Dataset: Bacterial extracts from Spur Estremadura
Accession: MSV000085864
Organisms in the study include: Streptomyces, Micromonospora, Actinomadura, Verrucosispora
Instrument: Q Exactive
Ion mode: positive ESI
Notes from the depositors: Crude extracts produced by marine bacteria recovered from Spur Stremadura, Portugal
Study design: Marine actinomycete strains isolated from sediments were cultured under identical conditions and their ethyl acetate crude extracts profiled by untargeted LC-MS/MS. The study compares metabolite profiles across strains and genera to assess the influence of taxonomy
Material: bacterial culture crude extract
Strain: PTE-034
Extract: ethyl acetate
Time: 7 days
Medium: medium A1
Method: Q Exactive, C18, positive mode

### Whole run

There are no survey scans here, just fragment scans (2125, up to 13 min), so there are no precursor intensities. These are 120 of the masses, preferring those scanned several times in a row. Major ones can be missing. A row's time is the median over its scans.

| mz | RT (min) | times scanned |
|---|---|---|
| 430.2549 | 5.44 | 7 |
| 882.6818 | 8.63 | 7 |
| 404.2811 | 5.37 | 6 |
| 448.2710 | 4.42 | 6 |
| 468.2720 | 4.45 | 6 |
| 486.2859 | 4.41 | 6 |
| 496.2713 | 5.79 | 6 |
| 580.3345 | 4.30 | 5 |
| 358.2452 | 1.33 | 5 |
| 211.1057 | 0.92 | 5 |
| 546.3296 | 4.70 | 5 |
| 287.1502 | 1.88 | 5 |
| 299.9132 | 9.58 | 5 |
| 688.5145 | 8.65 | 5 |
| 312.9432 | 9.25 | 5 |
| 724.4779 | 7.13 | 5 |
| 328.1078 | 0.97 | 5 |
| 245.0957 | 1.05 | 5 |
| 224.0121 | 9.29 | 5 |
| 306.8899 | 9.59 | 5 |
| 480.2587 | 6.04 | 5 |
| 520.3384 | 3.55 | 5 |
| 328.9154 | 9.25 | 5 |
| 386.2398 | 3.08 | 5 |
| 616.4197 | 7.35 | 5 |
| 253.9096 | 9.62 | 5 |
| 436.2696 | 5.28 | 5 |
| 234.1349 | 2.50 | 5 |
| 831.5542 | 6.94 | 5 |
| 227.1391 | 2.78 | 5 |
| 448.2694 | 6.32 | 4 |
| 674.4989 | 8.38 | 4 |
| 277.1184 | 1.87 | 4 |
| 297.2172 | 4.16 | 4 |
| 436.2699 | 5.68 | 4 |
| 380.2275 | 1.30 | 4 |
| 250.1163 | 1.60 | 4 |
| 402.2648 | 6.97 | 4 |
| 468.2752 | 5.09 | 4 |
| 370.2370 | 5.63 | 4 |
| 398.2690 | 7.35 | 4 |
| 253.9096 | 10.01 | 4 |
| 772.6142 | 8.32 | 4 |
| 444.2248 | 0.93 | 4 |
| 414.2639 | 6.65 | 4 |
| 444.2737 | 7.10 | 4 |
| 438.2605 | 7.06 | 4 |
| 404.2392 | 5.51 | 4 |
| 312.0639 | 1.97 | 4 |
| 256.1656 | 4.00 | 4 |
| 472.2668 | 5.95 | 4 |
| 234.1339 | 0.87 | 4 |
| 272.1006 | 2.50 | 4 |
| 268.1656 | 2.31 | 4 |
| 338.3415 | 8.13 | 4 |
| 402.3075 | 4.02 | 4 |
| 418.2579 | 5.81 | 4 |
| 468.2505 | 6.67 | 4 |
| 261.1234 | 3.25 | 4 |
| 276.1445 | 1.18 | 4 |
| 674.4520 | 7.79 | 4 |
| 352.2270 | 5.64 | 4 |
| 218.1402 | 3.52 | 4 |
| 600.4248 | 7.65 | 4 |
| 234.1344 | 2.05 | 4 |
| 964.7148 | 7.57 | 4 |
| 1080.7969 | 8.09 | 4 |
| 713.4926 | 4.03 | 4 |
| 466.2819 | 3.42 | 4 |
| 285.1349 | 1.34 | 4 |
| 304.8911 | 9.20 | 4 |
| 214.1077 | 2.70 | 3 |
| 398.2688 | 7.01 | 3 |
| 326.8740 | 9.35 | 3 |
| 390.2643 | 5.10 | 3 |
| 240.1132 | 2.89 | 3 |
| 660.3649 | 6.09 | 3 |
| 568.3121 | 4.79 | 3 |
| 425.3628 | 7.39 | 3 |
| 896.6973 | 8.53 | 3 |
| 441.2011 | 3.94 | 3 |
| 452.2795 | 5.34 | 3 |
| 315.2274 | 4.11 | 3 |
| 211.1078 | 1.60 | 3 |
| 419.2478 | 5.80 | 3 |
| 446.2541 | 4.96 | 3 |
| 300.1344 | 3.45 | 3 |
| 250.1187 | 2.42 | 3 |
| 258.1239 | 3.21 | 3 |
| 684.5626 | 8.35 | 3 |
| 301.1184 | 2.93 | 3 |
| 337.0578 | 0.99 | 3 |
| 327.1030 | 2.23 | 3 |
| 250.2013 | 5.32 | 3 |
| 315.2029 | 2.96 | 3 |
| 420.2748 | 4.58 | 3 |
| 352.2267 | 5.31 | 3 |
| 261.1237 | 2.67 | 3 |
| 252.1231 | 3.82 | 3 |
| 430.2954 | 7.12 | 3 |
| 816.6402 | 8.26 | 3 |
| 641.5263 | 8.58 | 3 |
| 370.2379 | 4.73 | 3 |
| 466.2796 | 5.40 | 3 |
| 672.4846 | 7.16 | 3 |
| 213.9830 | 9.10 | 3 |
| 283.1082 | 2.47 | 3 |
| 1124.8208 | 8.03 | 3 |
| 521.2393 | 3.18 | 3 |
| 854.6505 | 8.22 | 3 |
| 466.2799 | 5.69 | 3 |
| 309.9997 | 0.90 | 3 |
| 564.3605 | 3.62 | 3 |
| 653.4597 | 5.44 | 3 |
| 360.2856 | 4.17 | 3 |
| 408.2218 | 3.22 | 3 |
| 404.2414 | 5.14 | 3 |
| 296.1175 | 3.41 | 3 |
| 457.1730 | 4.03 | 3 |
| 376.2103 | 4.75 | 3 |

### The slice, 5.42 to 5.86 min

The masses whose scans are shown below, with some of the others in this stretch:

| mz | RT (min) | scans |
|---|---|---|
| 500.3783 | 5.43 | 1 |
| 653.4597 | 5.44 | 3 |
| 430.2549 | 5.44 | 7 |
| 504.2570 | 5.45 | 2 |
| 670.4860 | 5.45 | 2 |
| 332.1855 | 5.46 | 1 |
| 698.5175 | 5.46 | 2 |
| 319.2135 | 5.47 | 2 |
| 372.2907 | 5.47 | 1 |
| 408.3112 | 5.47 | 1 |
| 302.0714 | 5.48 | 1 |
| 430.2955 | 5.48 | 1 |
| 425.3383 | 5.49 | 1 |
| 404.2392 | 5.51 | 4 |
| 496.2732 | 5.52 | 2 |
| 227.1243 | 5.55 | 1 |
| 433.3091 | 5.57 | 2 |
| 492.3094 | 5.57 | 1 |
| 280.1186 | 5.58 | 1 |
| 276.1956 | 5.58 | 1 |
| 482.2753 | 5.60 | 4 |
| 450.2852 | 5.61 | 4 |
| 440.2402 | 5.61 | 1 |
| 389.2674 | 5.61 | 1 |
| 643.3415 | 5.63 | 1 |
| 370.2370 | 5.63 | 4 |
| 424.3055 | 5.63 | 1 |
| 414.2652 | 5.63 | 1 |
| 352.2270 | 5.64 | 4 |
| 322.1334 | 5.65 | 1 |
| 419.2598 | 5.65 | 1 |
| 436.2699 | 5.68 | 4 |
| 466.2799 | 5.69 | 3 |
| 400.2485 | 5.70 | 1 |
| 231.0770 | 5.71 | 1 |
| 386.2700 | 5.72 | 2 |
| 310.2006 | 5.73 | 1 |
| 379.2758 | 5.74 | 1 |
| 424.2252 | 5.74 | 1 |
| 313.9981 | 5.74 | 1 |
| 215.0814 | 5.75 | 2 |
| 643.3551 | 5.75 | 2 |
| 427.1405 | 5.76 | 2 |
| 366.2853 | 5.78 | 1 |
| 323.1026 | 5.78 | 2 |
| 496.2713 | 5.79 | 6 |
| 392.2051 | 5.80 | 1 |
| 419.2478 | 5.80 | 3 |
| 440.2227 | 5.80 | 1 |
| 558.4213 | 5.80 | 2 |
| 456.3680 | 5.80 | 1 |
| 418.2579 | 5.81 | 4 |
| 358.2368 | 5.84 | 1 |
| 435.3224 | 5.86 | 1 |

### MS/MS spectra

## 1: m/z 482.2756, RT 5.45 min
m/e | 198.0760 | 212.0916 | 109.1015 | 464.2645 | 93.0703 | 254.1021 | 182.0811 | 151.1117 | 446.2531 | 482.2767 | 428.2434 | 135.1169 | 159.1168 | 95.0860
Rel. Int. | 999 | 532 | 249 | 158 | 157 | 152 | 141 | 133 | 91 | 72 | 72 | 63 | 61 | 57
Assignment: Tentative composition C25H40NO8+.
Annotated peaks:
- m/z 93.0703 C7H9+
- m/z 95.0860 C7H11+
- m/z 109.1015 C8H13+
- m/z 135.1169 C10H15+
- m/z 151.1117 C10H15O+
- m/z 159.1168 C12H15+
- m/z 182.0811 C9H12NO3+
- m/z 198.0760 C9H12NO4+
- m/z 212.0916 C10H14NO4+
- m/z 254.1021 C12H16NO5+
- m/z 428.2434 C25H34NO5+ (3 H2O lost)
- m/z 446.2531 C25H36NO6+ (2 H2O lost)
- m/z 464.2645 C25H38NO7+ (H2O lost)
- m/z 482.2767 C25H40NO8+ (precursor)

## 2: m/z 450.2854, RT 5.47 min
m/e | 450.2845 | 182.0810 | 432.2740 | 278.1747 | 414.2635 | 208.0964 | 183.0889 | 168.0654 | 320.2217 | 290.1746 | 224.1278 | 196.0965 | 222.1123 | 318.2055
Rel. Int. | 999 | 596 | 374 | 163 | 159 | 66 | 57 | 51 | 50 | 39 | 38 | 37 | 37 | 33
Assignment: Composition C25H40NO6+; not identified further. Likely class: Prenol lipids.
Annotated peaks:
- m/z 168.0654 C8H10NO3+
- m/z 182.0810 C9H12NO3+
- m/z 196.0965 C10H14NO3+
- m/z 208.0964 C11H14NO3+
- m/z 222.1123 C12H16NO3+
- m/z 224.1278 C12H18NO3+
- m/z 278.1747 C16H24NO3+ (C9H16O3 lost)
- m/z 290.1746 C17H24NO3+ (C8H16O3 lost)
- m/z 318.2055 C19H28NO3+ (C6H12O3 lost)
- m/z 320.2217 C19H30NO3+ (C6H10O3 lost)
- m/z 414.2635 C25H36NO4+ (2 H2O lost)
- m/z 432.2740 C25H38NO5+ (H2O lost)
- m/z 450.2845 C25H40NO6+ (precursor)

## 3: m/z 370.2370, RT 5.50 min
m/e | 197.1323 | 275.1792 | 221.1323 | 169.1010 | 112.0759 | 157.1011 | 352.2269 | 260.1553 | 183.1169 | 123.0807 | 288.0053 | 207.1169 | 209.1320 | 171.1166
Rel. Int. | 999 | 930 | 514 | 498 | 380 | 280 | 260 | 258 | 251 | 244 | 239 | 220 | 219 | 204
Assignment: Composition C23H32NO3+; not identified further.
Annotated peaks:
- m/z 112.0759 C6H10NO+
- m/z 123.0807 C8H11O+
- m/z 157.1011 C12H13+
- m/z 169.1010 C13H13+
- m/z 171.1166 C13H15+ (C10H17NO3 lost)
- m/z 183.1169 C14H15+ (C9H17NO3 lost)
- m/z 197.1323 C15H17+ (C8H15NO3 lost)
- m/z 207.1169 C16H15+ (C7H17NO3 lost)
- m/z 209.1320 C16H17+ (C7H15NO3 lost)
- m/z 221.1323 C17H17+ (C6H15NO3 lost)
- m/z 260.1553 C20H20+•
- m/z 275.1792 C21H23+
- m/z 352.2269 C23H30NO2+ (H2O lost)

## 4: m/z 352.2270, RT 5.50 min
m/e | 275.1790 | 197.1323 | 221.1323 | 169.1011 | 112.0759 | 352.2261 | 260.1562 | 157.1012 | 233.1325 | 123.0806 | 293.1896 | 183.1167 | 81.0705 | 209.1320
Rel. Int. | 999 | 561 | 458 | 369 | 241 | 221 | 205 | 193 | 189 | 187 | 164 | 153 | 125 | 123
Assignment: Composition C23H30NO2+; not identified further.
Annotated peaks:
- m/z 81.0705 C6H9+
- m/z 112.0759 C6H10NO+
- m/z 123.0806 C8H11O+
- m/z 157.1012 C12H13+ (C11H17NO2 lost)
- m/z 169.1011 C13H13+ (C10H17NO2 lost)
- m/z 183.1167 C14H15+ (C9H15NO2 lost)
- m/z 197.1323 C15H17+ (C8H13NO2 lost)
- m/z 209.1320 C16H17+ (C7H13NO2 lost)
- m/z 221.1323 C17H17+ (C6H13NO2 lost)
- m/z 233.1325 C18H17+ (C5H13NO2 lost)
- m/z 260.1562 C20H20+•
- m/z 275.1790 C21H23+ (C2H7NO2 lost)
- m/z 293.1896 C21H25O+ (C2H5NO lost)
- m/z 352.2261 C23H30NO2+ (precursor)

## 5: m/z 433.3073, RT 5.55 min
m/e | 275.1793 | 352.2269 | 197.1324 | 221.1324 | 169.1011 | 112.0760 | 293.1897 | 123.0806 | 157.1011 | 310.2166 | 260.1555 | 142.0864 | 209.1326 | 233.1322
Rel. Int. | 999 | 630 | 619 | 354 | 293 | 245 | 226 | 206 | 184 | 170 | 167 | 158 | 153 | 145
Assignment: Tentative composition C25H41N2O4+. This ion alone may not settle the call.
Annotated peaks:
- m/z 112.0760 C6H10NO+
- m/z 123.0806 C8H11O+
- m/z 142.0864 C7H12NO2+
- m/z 157.1011 C12H13+
- m/z 169.1011 C13H13+
- m/z 197.1324 C15H17+
- m/z 209.1326 C16H17+
- m/z 221.1324 C17H17+
- m/z 233.1322 C18H17+
- m/z 352.2269 C23H30NO2+

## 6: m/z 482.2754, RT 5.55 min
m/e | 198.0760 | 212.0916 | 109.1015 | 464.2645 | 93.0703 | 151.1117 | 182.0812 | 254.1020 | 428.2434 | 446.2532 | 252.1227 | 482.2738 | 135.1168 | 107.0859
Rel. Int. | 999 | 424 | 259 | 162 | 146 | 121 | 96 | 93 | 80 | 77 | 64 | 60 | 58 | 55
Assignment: Tentative composition C25H40NO8+.
Annotated peaks:
- m/z 93.0703 C7H9+
- m/z 107.0859 C8H11+
- m/z 109.1015 C8H13+
- m/z 135.1168 C10H15+
- m/z 151.1117 C10H15O+
- m/z 182.0812 C9H12NO3+
- m/z 198.0760 C9H12NO4+
- m/z 212.0916 C10H14NO4+
- m/z 252.1227 C13H18NO4+
- m/z 254.1020 C12H16NO5+
- m/z 428.2434 C25H34NO5+ (3 H2O lost)
- m/z 446.2532 C25H36NO6+ (2 H2O lost)
- m/z 464.2645 C25H38NO7+ (H2O lost)
- m/z 482.2738 C25H40NO8+ (precursor)

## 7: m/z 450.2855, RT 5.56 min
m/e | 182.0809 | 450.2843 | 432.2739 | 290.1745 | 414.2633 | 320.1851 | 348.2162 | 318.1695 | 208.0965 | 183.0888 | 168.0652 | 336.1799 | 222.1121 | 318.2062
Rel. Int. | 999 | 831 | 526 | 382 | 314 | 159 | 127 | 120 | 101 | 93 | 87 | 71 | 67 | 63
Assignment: Composition C25H40NO6+; not identified further. Likely class: Prenol lipids.
Annotated peaks:
- m/z 168.0652 C8H10NO3+
- m/z 182.0809 C9H12NO3+
- m/z 208.0965 C11H14NO3+
- m/z 222.1121 C12H16NO3+
- m/z 290.1745 C17H24NO3+ (C8H16O3 lost)
- m/z 318.1695 C18H24NO4+ (C7H16O2 lost)
- m/z 318.2062 C19H28NO3+ (C6H12O3 lost)
- m/z 320.1851 C18H26NO4+ (C7H14O2 lost)
- m/z 336.1799 C18H26NO5+ (C7H14O lost)
- m/z 348.2162 C20H30NO4+ (C5H10O2 lost)
- m/z 414.2633 C25H36NO4+ (2 H2O lost)
- m/z 432.2739 C25H38NO5+ (H2O lost)
- m/z 450.2843 C25H40NO6+ (precursor)

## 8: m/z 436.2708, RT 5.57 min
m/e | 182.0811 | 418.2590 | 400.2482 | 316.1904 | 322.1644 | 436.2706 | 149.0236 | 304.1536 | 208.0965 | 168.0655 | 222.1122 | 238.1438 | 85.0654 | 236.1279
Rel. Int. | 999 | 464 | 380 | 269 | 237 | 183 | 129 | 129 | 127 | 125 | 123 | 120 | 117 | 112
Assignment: Likely formula C24H37NO6 ([M+H]+, ion C24H38NO6+). Likely class: Prenol lipids.
Annotated peaks:
- m/z 85.0654 C5H9O+
- m/z 149.0236 C8H5O3+
- m/z 168.0655 C8H10NO3+
- m/z 182.0811 C9H12NO3+
- m/z 208.0965 C11H14NO3+
- m/z 222.1122 C12H16NO3+
- m/z 236.1279 C13H18NO3+
- m/z 238.1438 C13H20NO3+ (C11H18O3 lost)
- m/z 304.1536 C17H22NO4+ (C7H16O2 lost)
- m/z 316.1904 C19H26NO3+ (C5H12O3 lost)
- m/z 322.1644 C17H24NO5+ (C7H14O lost)
- m/z 400.2482 C24H34NO4+ (2 H2O lost)
- m/z 418.2590 C24H36NO5+ (H2O lost)
- m/z 436.2706 C24H38NO6+ (precursor)

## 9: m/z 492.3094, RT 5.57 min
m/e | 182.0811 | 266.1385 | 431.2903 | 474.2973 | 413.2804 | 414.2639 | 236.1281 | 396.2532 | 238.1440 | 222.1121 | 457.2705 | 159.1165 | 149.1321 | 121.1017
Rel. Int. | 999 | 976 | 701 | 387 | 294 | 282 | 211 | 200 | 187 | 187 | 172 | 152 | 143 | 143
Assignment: Mass differences fit H2O to 474.2973, H2O + NH3 to 457.2705, C6H6 to 414.2639. Ranked ion formulas (unconfirmed): C24H47NO7P+ 0.83; C26H42N3O6+ 0.10. The first would be C24H46NO7P as [M+H]+. If C24H47NO7P+: fragments: 474.2973 C24H45NO6P+, 457.2705 C24H42O6P+, 431.2903 C23H44O5P+, 414.2639 C18H41NO7P+, 413.2804 C23H42O4P+, 396.2532 C18H39NO6P+, 266.1385 C14H20NO4+, 238.1440 C13H20NO3+, 236.1281 C13H18NO3+, 222.1121 C12H16NO3+, 182.0811 C9H12NO3+, 159.1165 C12H15+, 149.1321 C11H17+, 121.1017 C9H13+.

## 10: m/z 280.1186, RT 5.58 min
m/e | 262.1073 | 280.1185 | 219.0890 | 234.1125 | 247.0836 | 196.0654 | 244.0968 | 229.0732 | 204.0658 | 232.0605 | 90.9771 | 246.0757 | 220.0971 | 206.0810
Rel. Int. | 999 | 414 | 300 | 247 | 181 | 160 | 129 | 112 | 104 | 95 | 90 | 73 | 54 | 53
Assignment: Likely formula C14H17NO5 ([M+H]+, ion C14H18NO5+).
Annotated peaks:
- m/z 204.0658 C11H10NO3+ (C3H8O2 lost)
- m/z 206.0810 C11H12NO3+ (C3H6O2 lost)
- m/z 219.0890 C12H13NO3+•
- m/z 220.0971 C12H14NO3+ (C2H4O2 lost)
- m/z 229.0732 C13H11NO3+•
- m/z 232.0605 C12H10NO4+
- m/z 234.1125 C13H16NO3+ (CH2O2 lost)
- m/z 244.0968 C14H14NO3+ (2 H2O lost)
- m/z 246.0757 C13H12NO4+
- m/z 247.0836 C13H13NO4+•
- m/z 262.1073 C14H16NO4+ (H2O lost)
- m/z 280.1185 C14H18NO5+ (precursor)

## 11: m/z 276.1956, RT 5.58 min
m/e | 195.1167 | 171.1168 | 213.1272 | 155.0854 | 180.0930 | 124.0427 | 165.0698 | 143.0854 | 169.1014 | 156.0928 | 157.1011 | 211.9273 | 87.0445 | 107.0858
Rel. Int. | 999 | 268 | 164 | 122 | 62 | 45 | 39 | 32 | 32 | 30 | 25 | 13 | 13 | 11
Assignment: Tentative composition C17H26NO2+.
Annotated peaks:
- m/z 171.1168 C13H15+ (C4H11NO2 lost)
- m/z 195.1167 C15H15+
- m/z 213.1272 C15H17O+

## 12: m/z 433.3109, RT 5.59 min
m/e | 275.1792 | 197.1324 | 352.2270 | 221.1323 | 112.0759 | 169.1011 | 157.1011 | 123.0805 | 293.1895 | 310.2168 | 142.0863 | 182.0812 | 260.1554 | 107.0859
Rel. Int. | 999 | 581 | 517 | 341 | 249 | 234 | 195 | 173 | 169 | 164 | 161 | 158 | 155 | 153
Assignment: Low-mass fragments fit 169.1011 C13H13+, 157.1011 C12H13+, 107.0859 C8H11+.

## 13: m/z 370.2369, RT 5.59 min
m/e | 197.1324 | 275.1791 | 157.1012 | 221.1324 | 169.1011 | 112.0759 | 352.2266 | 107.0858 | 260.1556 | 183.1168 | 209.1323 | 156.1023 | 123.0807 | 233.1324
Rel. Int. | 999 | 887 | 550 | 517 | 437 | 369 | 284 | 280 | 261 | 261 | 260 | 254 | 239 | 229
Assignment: Composition C23H32NO3+; not identified further.
Annotated peaks:
- m/z 107.0858 C8H11+
- m/z 112.0759 C6H10NO+
- m/z 123.0807 C8H11O+
- m/z 156.1023 C8H14NO2+
- m/z 157.1012 C12H13+
- m/z 169.1011 C13H13+
- m/z 183.1168 C14H15+ (C9H17NO3 lost)
- m/z 197.1324 C15H17+ (C8H15NO3 lost)
- m/z 209.1323 C16H17+ (C7H15NO3 lost)
- m/z 221.1324 C17H17+ (C6H15NO3 lost)
- m/z 260.1556 C20H20+•
- m/z 275.1791 C21H23+
- m/z 352.2266 C23H30NO2+ (H2O lost)

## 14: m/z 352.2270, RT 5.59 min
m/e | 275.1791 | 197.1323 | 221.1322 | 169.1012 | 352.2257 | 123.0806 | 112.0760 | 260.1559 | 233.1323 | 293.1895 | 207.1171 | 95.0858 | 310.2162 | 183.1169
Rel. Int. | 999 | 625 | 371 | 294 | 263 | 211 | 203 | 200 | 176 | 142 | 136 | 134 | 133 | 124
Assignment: Composition C23H30NO2+; not identified further.
Annotated peaks:
- m/z 95.0858 C7H11+
- m/z 112.0760 C6H10NO+
- m/z 123.0806 C8H11O+
- m/z 169.1012 C13H13+ (C10H17NO2 lost)
- m/z 183.1169 C14H15+ (C9H15NO2 lost)
- m/z 197.1323 C15H17+ (C8H13NO2 lost)
- m/z 207.1171 C16H15+ (C7H15NO2 lost)
- m/z 221.1322 C17H17+ (C6H13NO2 lost)
- m/z 233.1323 C18H17+ (C5H13NO2 lost)
- m/z 260.1559 C20H20+•
- m/z 275.1791 C21H23+ (C2H7NO2 lost)
- m/z 293.1895 C21H25O+ (C2H5NO lost)
- m/z 310.2162 C21H28NO+ (C2H2O lost)
- m/z 352.2257 C23H30NO2+ (precursor)

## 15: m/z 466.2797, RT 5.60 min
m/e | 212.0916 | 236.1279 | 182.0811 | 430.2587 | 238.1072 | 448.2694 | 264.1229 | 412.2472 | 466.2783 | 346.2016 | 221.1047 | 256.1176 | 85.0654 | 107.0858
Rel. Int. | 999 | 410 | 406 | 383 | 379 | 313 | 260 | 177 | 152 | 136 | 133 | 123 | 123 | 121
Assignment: Composition C25H40NO7+; not identified further.
Annotated peaks:
- m/z 85.0654 C5H9O+
- m/z 107.0858 C8H11+
- m/z 182.0811 C9H12NO3+
- m/z 212.0916 C10H14NO4+
- m/z 221.1047 C12H15NO3+•
- m/z 236.1279 C13H18NO3+
- m/z 238.1072 C12H16NO4+
- m/z 256.1176 C12H18NO5+
- m/z 264.1229 C14H18NO4+
- m/z 346.2016 C20H28NO4+ (C5H12O3 lost)
- m/z 412.2472 C25H34NO4+ (3 H2O lost)
- m/z 430.2587 C25H36NO5+ (2 H2O lost)
- m/z 448.2694 C25H38NO6+ (H2O lost)
- m/z 466.2783 C25H40NO7+ (precursor)

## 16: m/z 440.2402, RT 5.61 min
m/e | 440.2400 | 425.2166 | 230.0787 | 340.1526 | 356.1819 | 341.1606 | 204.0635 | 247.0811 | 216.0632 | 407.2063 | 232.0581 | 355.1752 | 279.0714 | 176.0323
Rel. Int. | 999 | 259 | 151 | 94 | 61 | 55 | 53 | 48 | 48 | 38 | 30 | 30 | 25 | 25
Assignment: Unassigned.

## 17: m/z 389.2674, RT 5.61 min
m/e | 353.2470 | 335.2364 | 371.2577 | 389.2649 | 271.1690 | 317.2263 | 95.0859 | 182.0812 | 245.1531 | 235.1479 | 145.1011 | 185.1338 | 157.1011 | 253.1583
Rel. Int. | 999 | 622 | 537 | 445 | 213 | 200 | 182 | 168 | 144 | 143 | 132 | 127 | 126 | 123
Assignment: Composition C24H37O4+; not identified further. Likely class: Steroids and steroid derivatives.
Annotated peaks:
- m/z 95.0859 C7H11+
- m/z 145.1011 C11H13+
- m/z 157.1011 C12H13+
- m/z 185.1338 C14H17+
- m/z 245.1531 C16H21O2+ (C8H16O2 lost)
- m/z 271.1690 C18H23O2+ (C6H14O2 lost)
- m/z 317.2263 C24H29+
- m/z 335.2364 C24H31O+ (3 H2O lost)
- m/z 353.2470 C24H33O2+ (2 H2O lost)
- m/z 371.2577 C24H35O3+ (H2O lost)
- m/z 389.2649 C24H37O4+ (precursor)

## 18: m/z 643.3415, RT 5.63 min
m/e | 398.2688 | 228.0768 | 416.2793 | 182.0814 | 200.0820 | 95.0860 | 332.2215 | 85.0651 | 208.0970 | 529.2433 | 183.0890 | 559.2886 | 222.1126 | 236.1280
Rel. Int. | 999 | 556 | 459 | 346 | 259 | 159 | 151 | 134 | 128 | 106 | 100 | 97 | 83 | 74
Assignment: Low-mass fragments fit 95.0860 C7H11+, 85.0651 C5H9O+.

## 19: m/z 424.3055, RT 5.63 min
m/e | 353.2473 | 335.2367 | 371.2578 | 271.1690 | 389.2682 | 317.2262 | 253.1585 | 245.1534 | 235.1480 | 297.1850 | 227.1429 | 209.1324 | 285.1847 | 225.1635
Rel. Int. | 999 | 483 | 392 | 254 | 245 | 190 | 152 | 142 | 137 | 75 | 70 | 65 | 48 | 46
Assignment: Tentatively 7-Ketodeoxycholic acid, CC(CCC(=O)O)C1CCC2C3C(=O)CC4CC(O)CCC4(C)C3CC(O)C12C (C24H38O5, [M+NH4]+). Likely class: Steroids and steroid derivatives.
Annotated peaks:
- m/z 209.1324 C16H17+
- m/z 225.1635 C17H21+
- m/z 227.1429 C16H19O+
- m/z 335.2367 C24H31O+
- m/z 353.2473 C24H33O2+
- m/z 371.2578 C24H35O3+ (2 H2O + NH3 lost)
- m/z 389.2682 C24H37O4+ (H2O + NH3 lost)
Structure candidates for C24H38O5 [M+NH4]+, most likely first:
- 7-Ketodeoxycholic acid, CC(CCC(=O)O)C1CCC2C3C(=O)CC4CC(O)CCC4(C)C3CC(O)C12C: 0.66
- not listed: 0.34

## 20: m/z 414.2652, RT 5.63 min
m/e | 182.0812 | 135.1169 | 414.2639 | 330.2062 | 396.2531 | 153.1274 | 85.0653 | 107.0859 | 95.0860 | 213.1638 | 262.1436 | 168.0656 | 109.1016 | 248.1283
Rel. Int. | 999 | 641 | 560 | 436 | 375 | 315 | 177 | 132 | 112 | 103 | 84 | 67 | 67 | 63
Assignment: Composition C25H36NO4+; not identified further. Likely class: Prenol lipids.
Annotated peaks:
- m/z 85.0653 C5H9O+
- m/z 95.0860 C7H11+
- m/z 107.0859 C8H11+
- m/z 109.1016 C8H13+
- m/z 135.1169 C10H15+
- m/z 153.1274 C10H17O+
- m/z 168.0656 C8H10NO3+
- m/z 182.0812 C9H12NO3+
- m/z 213.1638 C16H21+
- m/z 248.1283 C14H18NO3+ (C11H18O lost)
- m/z 262.1436 C15H20NO3+ (C10H16O lost)
- m/z 330.2062 C20H28NO3+ (C5H8O lost)
- m/z 396.2531 C25H34NO3+ (H2O lost)
- m/z 414.2639 C25H36NO4+ (precursor)

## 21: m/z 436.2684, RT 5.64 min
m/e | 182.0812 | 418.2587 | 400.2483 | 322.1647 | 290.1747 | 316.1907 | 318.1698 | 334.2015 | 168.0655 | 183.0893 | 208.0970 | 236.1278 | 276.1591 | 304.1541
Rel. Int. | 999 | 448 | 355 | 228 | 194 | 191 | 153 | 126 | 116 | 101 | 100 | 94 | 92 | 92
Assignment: Likely formula C24H37NO6 ([M+H]+, ion C24H38NO6+). Likely class: Prenol lipids.
Annotated peaks:
- m/z 168.0655 C8H10NO3+
- m/z 182.0812 C9H12NO3+
- m/z 183.0893 C9H13NO3+•
- m/z 208.0970 C11H14NO3+
- m/z 236.1278 C13H18NO3+
- m/z 276.1591 C16H22NO3+ (C8H16O3 lost)
- m/z 290.1747 C17H24NO3+ (C7H14O3 lost)
- m/z 304.1541 C17H22NO4+ (C7H16O2 lost)
- m/z 316.1907 C19H26NO3+ (C5H12O3 lost)
- m/z 318.1698 C18H24NO4+ (C6H14O2 lost)
- m/z 322.1647 C17H24NO5+ (C7H14O lost)
- m/z 334.2015 C19H28NO4+ (C5H10O2 lost)
- m/z 400.2483 C24H34NO4+ (2 H2O lost)
- m/z 418.2587 C24H36NO5+ (H2O lost)

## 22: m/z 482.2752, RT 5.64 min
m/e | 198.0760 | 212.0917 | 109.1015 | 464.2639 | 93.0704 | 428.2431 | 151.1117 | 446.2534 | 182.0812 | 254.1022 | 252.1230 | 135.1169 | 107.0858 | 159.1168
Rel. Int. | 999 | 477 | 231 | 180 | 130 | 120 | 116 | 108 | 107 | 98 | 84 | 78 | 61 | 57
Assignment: Tentative composition C25H40NO8+.
Annotated peaks:
- m/z 93.0704 C7H9+
- m/z 107.0858 C8H11+
- m/z 109.1015 C8H13+
- m/z 135.1169 C10H15+
- m/z 151.1117 C10H15O+
- m/z 159.1168 C12H15+
- m/z 182.0812 C9H12NO3+
- m/z 198.0760 C9H12NO4+
- m/z 212.0917 C10H14NO4+
- m/z 252.1230 C13H18NO4+
- m/z 254.1022 C12H16NO5+
- m/z 428.2431 C25H34NO5+ (3 H2O lost)
- m/z 446.2534 C25H36NO6+ (2 H2O lost)
- m/z 464.2639 C25H38NO7+ (H2O lost)

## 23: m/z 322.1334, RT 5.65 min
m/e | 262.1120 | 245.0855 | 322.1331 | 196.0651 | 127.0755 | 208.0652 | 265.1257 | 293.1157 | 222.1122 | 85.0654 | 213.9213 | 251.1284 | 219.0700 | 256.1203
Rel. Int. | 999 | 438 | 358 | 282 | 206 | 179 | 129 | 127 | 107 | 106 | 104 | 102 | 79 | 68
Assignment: Likely formula C14H19N5O2S ([M+H]+, ion C14H20N5O2S+).
Annotated peaks:
- m/z 85.0654 C5H9O+
- m/z 127.0755 C7H11O2+ (C7H9N5S lost)
- m/z 196.0651 C7H10N5S+ (C7H10O2 lost)
- m/z 208.0652 C8H10N5S+ (C6H10O2 lost)
- m/z 219.0700 C10H11N4S+ (C4H9NO2 lost)
- m/z 222.1122 C10H14N4O2+•
- m/z 245.0855 C12H13N4S+ (C2H7NO2 lost)
- m/z 256.1203 C13H14N5O+
- m/z 262.1120 C12H16N5S+ (C2H4O2 lost)
- m/z 265.1257 C13H19N3OS+•
- m/z 322.1331 C14H20N5O2S+ (precursor)

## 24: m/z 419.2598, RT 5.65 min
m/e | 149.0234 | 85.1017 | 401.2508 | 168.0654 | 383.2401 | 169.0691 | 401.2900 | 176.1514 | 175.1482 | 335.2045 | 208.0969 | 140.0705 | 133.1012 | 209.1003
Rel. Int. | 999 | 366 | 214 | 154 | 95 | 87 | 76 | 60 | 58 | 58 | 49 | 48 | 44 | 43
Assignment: Mass differences fit H2O to 401.2508. Low-mass fragments fit 85.1017 C6H13+.

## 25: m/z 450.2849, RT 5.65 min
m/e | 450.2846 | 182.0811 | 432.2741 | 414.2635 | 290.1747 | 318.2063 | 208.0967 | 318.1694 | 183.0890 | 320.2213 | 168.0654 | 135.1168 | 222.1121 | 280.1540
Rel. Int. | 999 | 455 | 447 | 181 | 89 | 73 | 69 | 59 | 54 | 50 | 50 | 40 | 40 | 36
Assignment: Composition C25H40NO6+; not identified further. Likely class: Prenol lipids.
Annotated peaks:
- m/z 135.1168 C10H15+
- m/z 168.0654 C8H10NO3+
- m/z 182.0811 C9H12NO3+
- m/z 183.0890 C9H13NO3+•
- m/z 208.0967 C11H14NO3+
- m/z 222.1121 C12H16NO3+
- m/z 280.1540 C15H22NO4+ (C10H18O2 lost)
- m/z 290.1747 C17H24NO3+ (C8H16O3 lost)
- m/z 318.1694 C18H24NO4+ (C7H16O2 lost)
- m/z 318.2063 C19H28NO3+ (C6H12O3 lost)
- m/z 320.2213 C19H30NO3+ (C6H10O3 lost)
- m/z 414.2635 C25H36NO4+ (2 H2O lost)
- m/z 432.2741 C25H38NO5+ (H2O lost)
- m/z 450.2846 C25H40NO6+ (precursor)

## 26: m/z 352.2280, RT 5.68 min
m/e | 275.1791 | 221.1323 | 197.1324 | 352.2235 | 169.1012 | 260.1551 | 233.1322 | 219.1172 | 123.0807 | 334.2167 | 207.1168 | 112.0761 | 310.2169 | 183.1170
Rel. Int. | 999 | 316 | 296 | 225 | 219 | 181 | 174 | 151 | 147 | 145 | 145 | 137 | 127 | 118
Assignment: Composition C23H30NO2+; not identified further.
Annotated peaks:
- m/z 112.0761 C6H10NO+
- m/z 123.0807 C8H11O+
- m/z 169.1012 C13H13+ (C10H17NO2 lost)
- m/z 183.1170 C14H15+ (C9H15NO2 lost)
- m/z 197.1324 C15H17+ (C8H13NO2 lost)
- m/z 207.1168 C16H15+ (C7H15NO2 lost)
- m/z 219.1172 C17H15+ (C6H15NO2 lost)
- m/z 221.1323 C17H17+ (C6H13NO2 lost)
- m/z 233.1322 C18H17+ (C5H13NO2 lost)
- m/z 260.1551 C20H20+•
- m/z 275.1791 C21H23+ (C2H7NO2 lost)
- m/z 310.2169 C21H28NO+ (C2H2O lost)
- m/z 334.2167 C23H28NO+ (H2O lost)
- m/z 352.2235 C23H30NO2+ (precursor)

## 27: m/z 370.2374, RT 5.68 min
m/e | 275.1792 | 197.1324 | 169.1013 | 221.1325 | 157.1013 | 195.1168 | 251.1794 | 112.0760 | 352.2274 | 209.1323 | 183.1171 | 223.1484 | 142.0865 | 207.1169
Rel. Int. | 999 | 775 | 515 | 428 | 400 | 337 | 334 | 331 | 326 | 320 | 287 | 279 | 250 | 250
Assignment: Composition C23H32NO3+; not identified further.
Annotated peaks:
- m/z 112.0760 C6H10NO+
- m/z 142.0865 C7H12NO2+
- m/z 157.1013 C12H13+
- m/z 169.1013 C13H13+
- m/z 183.1171 C14H15+ (C9H17NO3 lost)
- m/z 195.1168 C15H15+ (C8H17NO3 lost)
- m/z 197.1324 C15H17+ (C8H15NO3 lost)
- m/z 207.1169 C16H15+ (C7H17NO3 lost)
- m/z 209.1323 C16H17+ (C7H15NO3 lost)
- m/z 221.1325 C17H17+ (C6H15NO3 lost)
- m/z 223.1484 C17H19+ (C6H13NO3 lost)
- m/z 251.1794 C19H23+ (C4H9NO3 lost)
- m/z 275.1792 C21H23+
- m/z 352.2274 C23H30NO2+ (H2O lost)

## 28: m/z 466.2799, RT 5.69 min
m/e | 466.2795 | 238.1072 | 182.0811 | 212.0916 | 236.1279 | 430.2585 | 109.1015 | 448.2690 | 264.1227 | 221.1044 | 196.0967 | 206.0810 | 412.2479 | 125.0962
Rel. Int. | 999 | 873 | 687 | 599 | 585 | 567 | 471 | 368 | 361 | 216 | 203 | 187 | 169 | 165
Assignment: Likely formula C25H39NO7 ([M+H]+, ion C25H40NO7+).
Annotated peaks:
- m/z 109.1015 C8H13+
- m/z 125.0962 C8H13O+
- m/z 182.0811 C9H12NO3+
- m/z 196.0967 C10H14NO3+
- m/z 206.0810 C11H12NO3+
- m/z 212.0916 C10H14NO4+
- m/z 221.1044 C12H15NO3+•
- m/z 236.1279 C13H18NO3+
- m/z 238.1072 C12H16NO4+
- m/z 264.1227 C14H18NO4+
- m/z 412.2479 C25H34NO4+ (3 H2O lost)
- m/z 430.2585 C25H36NO5+ (2 H2O lost)
- m/z 448.2690 C25H38NO6+ (H2O lost)
- m/z 466.2795 C25H40NO7+ (precursor)

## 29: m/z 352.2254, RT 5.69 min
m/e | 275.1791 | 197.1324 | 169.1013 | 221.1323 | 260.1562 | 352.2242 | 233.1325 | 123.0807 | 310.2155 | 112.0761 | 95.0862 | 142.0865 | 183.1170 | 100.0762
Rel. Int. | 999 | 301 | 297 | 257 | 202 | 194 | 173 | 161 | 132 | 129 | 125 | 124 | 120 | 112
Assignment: Composition C23H30NO2+; not identified further.
Annotated peaks:
- m/z 95.0862 C7H11+
- m/z 100.0762 C5H10NO+
- m/z 112.0761 C6H10NO+
- m/z 123.0807 C8H11O+
- m/z 142.0865 C7H12NO2+
- m/z 169.1013 C13H13+ (C10H17NO2 lost)
- m/z 183.1170 C14H15+ (C9H15NO2 lost)
- m/z 197.1324 C15H17+ (C8H13NO2 lost)
- m/z 221.1323 C17H17+ (C6H13NO2 lost)
- m/z 233.1325 C18H17+ (C5H13NO2 lost)
- m/z 260.1562 C20H20+•
- m/z 275.1791 C21H23+ (C2H7NO2 lost)
- m/z 310.2155 C21H28NO+ (C2H2O lost)
- m/z 352.2242 C23H30NO2+ (precursor)

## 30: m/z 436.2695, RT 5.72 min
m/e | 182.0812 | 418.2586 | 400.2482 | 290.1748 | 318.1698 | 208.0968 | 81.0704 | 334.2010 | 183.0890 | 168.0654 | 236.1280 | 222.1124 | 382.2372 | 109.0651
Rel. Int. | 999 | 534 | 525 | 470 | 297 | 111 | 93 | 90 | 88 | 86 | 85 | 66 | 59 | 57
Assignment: Likely formula C24H37NO6 ([M+H]+, ion C24H38NO6+). Likely class: Prenol lipids.
Annotated peaks:
- m/z 81.0704 C6H9+
- m/z 109.0651 C7H9O+
- m/z 168.0654 C8H10NO3+
- m/z 182.0812 C9H12NO3+
- m/z 208.0968 C11H14NO3+
- m/z 222.1124 C12H16NO3+
- m/z 236.1280 C13H18NO3+
- m/z 290.1748 C17H24NO3+ (C7H14O3 lost)
- m/z 318.1698 C18H24NO4+ (C6H14O2 lost)
- m/z 334.2010 C19H28NO4+ (C5H10O2 lost)
- m/z 382.2372 C24H32NO3+ (3 H2O lost)
- m/z 400.2482 C24H34NO4+ (2 H2O lost)
- m/z 418.2586 C24H36NO5+ (H2O lost)

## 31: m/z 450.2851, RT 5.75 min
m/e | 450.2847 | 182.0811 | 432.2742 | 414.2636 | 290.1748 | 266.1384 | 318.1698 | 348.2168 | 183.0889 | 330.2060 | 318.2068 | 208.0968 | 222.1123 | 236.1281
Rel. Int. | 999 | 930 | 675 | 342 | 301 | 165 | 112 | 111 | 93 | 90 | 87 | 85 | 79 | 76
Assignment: Composition C25H40NO6+; not identified further. Likely class: Prenol lipids.
Annotated peaks:
- m/z 182.0811 C9H12NO3+
- m/z 208.0968 C11H14NO3+
- m/z 222.1123 C12H16NO3+
- m/z 236.1281 C13H18NO3+
- m/z 266.1384 C14H20NO4+ (C11H20O2 lost)
- m/z 290.1748 C17H24NO3+ (C8H16O3 lost)
- m/z 318.1698 C18H24NO4+ (C7H16O2 lost)
- m/z 318.2068 C19H28NO3+ (C6H12O3 lost)
- m/z 330.2060 C20H28NO3+ (C5H12O3 lost)
- m/z 348.2168 C20H30NO4+ (C5H10O2 lost)
- m/z 414.2636 C25H36NO4+ (2 H2O lost)
- m/z 432.2742 C25H38NO5+ (H2O lost)
- m/z 450.2847 C25H40NO6+ (precursor)

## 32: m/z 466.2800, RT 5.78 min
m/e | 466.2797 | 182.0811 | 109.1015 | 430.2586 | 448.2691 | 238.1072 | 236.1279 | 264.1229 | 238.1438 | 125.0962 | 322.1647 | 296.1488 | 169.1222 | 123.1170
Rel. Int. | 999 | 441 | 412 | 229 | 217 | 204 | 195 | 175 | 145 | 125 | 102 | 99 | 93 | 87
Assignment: Composition C25H40NO7+; not identified further. Likely class: Prenol lipids.
Annotated peaks:
- m/z 109.1015 C8H13+
- m/z 123.1170 C9H15+
- m/z 125.0962 C8H13O+
- m/z 169.1222 C10H17O2+
- m/z 182.0811 C9H12NO3+
- m/z 236.1279 C13H18NO3+
- m/z 238.1072 C12H16NO4+
- m/z 238.1438 C13H20NO3+
- m/z 264.1229 C14H18NO4+
- m/z 296.1488 C15H22NO5+ (C10H18O2 lost)
- m/z 322.1647 C17H24NO5+ (C8H16O2 lost)
- m/z 430.2586 C25H36NO5+ (2 H2O lost)
- m/z 448.2691 C25H38NO6+ (H2O lost)
- m/z 466.2797 C25H40NO7+ (precursor)

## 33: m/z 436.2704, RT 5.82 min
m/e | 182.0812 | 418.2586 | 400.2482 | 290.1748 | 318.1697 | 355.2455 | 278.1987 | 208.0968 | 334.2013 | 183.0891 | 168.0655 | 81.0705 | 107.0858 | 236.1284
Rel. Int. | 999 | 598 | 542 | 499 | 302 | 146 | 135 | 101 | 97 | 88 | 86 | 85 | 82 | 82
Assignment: Likely formula C24H37NO6 ([M+H]+, ion C24H38NO6+). Likely class: Prenol lipids.
Annotated peaks:
- m/z 81.0705 C6H9+
- m/z 107.0858 C8H11+
- m/z 168.0655 C8H10NO3+
- m/z 182.0812 C9H12NO3+
- m/z 208.0968 C11H14NO3+
- m/z 236.1284 C13H18NO3+
- m/z 290.1748 C17H24NO3+ (C7H14O3 lost)
- m/z 318.1697 C18H24NO4+ (C6H14O2 lost)
- m/z 334.2013 C19H28NO4+ (C5H10O2 lost)
- m/z 400.2482 C24H34NO4+ (2 H2O lost)
- m/z 418.2586 C24H36NO5+ (H2O lost)

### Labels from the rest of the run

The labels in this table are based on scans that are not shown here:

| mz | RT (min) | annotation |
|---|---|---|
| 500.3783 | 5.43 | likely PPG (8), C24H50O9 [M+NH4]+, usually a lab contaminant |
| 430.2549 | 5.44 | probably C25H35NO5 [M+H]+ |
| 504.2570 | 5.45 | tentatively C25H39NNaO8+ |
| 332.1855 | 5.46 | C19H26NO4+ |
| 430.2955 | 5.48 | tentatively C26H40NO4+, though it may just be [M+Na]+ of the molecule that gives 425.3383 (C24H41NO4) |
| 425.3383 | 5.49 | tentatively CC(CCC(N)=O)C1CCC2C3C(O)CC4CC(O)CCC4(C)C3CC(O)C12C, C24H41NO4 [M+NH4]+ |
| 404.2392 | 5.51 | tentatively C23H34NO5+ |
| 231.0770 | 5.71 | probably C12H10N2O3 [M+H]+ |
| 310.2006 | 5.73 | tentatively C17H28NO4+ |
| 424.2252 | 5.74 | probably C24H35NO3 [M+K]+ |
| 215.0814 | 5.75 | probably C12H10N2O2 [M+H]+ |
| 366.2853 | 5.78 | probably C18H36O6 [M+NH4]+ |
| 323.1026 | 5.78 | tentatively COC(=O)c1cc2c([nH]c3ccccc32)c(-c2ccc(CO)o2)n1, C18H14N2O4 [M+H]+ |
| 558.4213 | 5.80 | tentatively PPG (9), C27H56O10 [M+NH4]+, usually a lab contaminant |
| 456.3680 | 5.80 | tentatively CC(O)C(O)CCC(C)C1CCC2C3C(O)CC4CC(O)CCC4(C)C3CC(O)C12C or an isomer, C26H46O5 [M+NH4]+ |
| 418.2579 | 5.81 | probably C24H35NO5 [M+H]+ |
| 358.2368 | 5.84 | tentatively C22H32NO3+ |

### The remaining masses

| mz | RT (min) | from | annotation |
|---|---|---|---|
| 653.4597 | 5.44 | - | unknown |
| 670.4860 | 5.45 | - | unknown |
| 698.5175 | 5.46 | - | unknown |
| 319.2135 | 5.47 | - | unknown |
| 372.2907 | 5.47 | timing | probably [M+H-2H2O]+ of the molecule that gives 425.3383 (C24H41NO4) |
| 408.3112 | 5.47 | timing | probably [M+H]+ of the molecule that gives 425.3383 (C24H41NO4) |
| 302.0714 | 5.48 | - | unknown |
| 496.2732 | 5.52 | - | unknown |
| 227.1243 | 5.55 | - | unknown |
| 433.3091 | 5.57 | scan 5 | tentatively C25H41N2O4+ |
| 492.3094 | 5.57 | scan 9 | unknown |
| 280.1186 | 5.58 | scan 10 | probably C14H17NO5 [M+H]+ |
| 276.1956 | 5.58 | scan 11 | tentatively C17H26NO2+ |
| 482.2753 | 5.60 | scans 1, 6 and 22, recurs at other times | tentatively C25H40NO8+ (perhaps background, or a peak's tail) |
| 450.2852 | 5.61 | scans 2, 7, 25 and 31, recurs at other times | C25H40NO6+ (perhaps background, or a peak's tail) |
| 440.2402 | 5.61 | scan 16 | unknown |
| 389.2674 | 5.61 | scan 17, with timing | probably [M+H-H2O]+ of the molecule that gives 424.3055 (tentatively 7-Ketodeoxycholic acid) |
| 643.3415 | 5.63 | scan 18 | unknown |
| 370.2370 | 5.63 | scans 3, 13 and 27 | C23H32NO3+ |
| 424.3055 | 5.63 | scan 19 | tentatively 7-Ketodeoxycholic acid, C24H38O5 [M+NH4]+ |
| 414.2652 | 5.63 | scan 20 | C25H36NO4+ |
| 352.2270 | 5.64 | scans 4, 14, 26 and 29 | C23H30NO2+ |
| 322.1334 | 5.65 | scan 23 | probably C14H19N5O2S [M+H]+ |
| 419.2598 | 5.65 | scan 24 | unknown |
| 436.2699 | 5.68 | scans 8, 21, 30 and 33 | probably C24H37NO6 [M+H]+ |
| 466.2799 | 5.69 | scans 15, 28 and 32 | probably C25H39NO7 [M+H]+ |
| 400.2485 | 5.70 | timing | probably [M+H-2H2O]+ of the molecule that gives 436.2699 (C24H37NO6) |
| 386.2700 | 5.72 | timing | probably [M+H]+ of the molecule that gives 424.2252 (C24H35NO3) |
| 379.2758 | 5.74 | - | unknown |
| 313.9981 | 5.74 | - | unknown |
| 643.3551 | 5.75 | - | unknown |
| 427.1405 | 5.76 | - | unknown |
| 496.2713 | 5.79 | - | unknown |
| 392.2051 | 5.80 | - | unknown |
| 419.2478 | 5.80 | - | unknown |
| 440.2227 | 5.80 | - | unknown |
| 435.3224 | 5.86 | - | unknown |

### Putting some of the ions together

- At 5.49 min, 3 masses probably come from one molecule, tentatively CC(CCC(N)=O)C1CCC2C3C(O)CC4CC(O)CCC4(C)C3CC(O)C12C (C24H41NO4): 425.3383 [M+NH4]+, 408.3112 [M+H]+ and 372.2907 [M+H-2H2O]+.
- At 5.63 min, 2 masses probably come from one molecule, tentatively 7-Ketodeoxycholic acid (C24H38O5): 424.3055 [M+NH4]+ and 389.2674 [M+H-H2O]+.
- At 5.68 min, 2 masses probably come from one molecule, C24H37NO6: 436.2699 [M+H]+ and 400.2485 [M+H-2H2O]+.
- At 5.74 min, 2 masses probably come from one molecule, C24H35NO3: 424.2252 [M+K]+ and 386.2700 [M+H]+.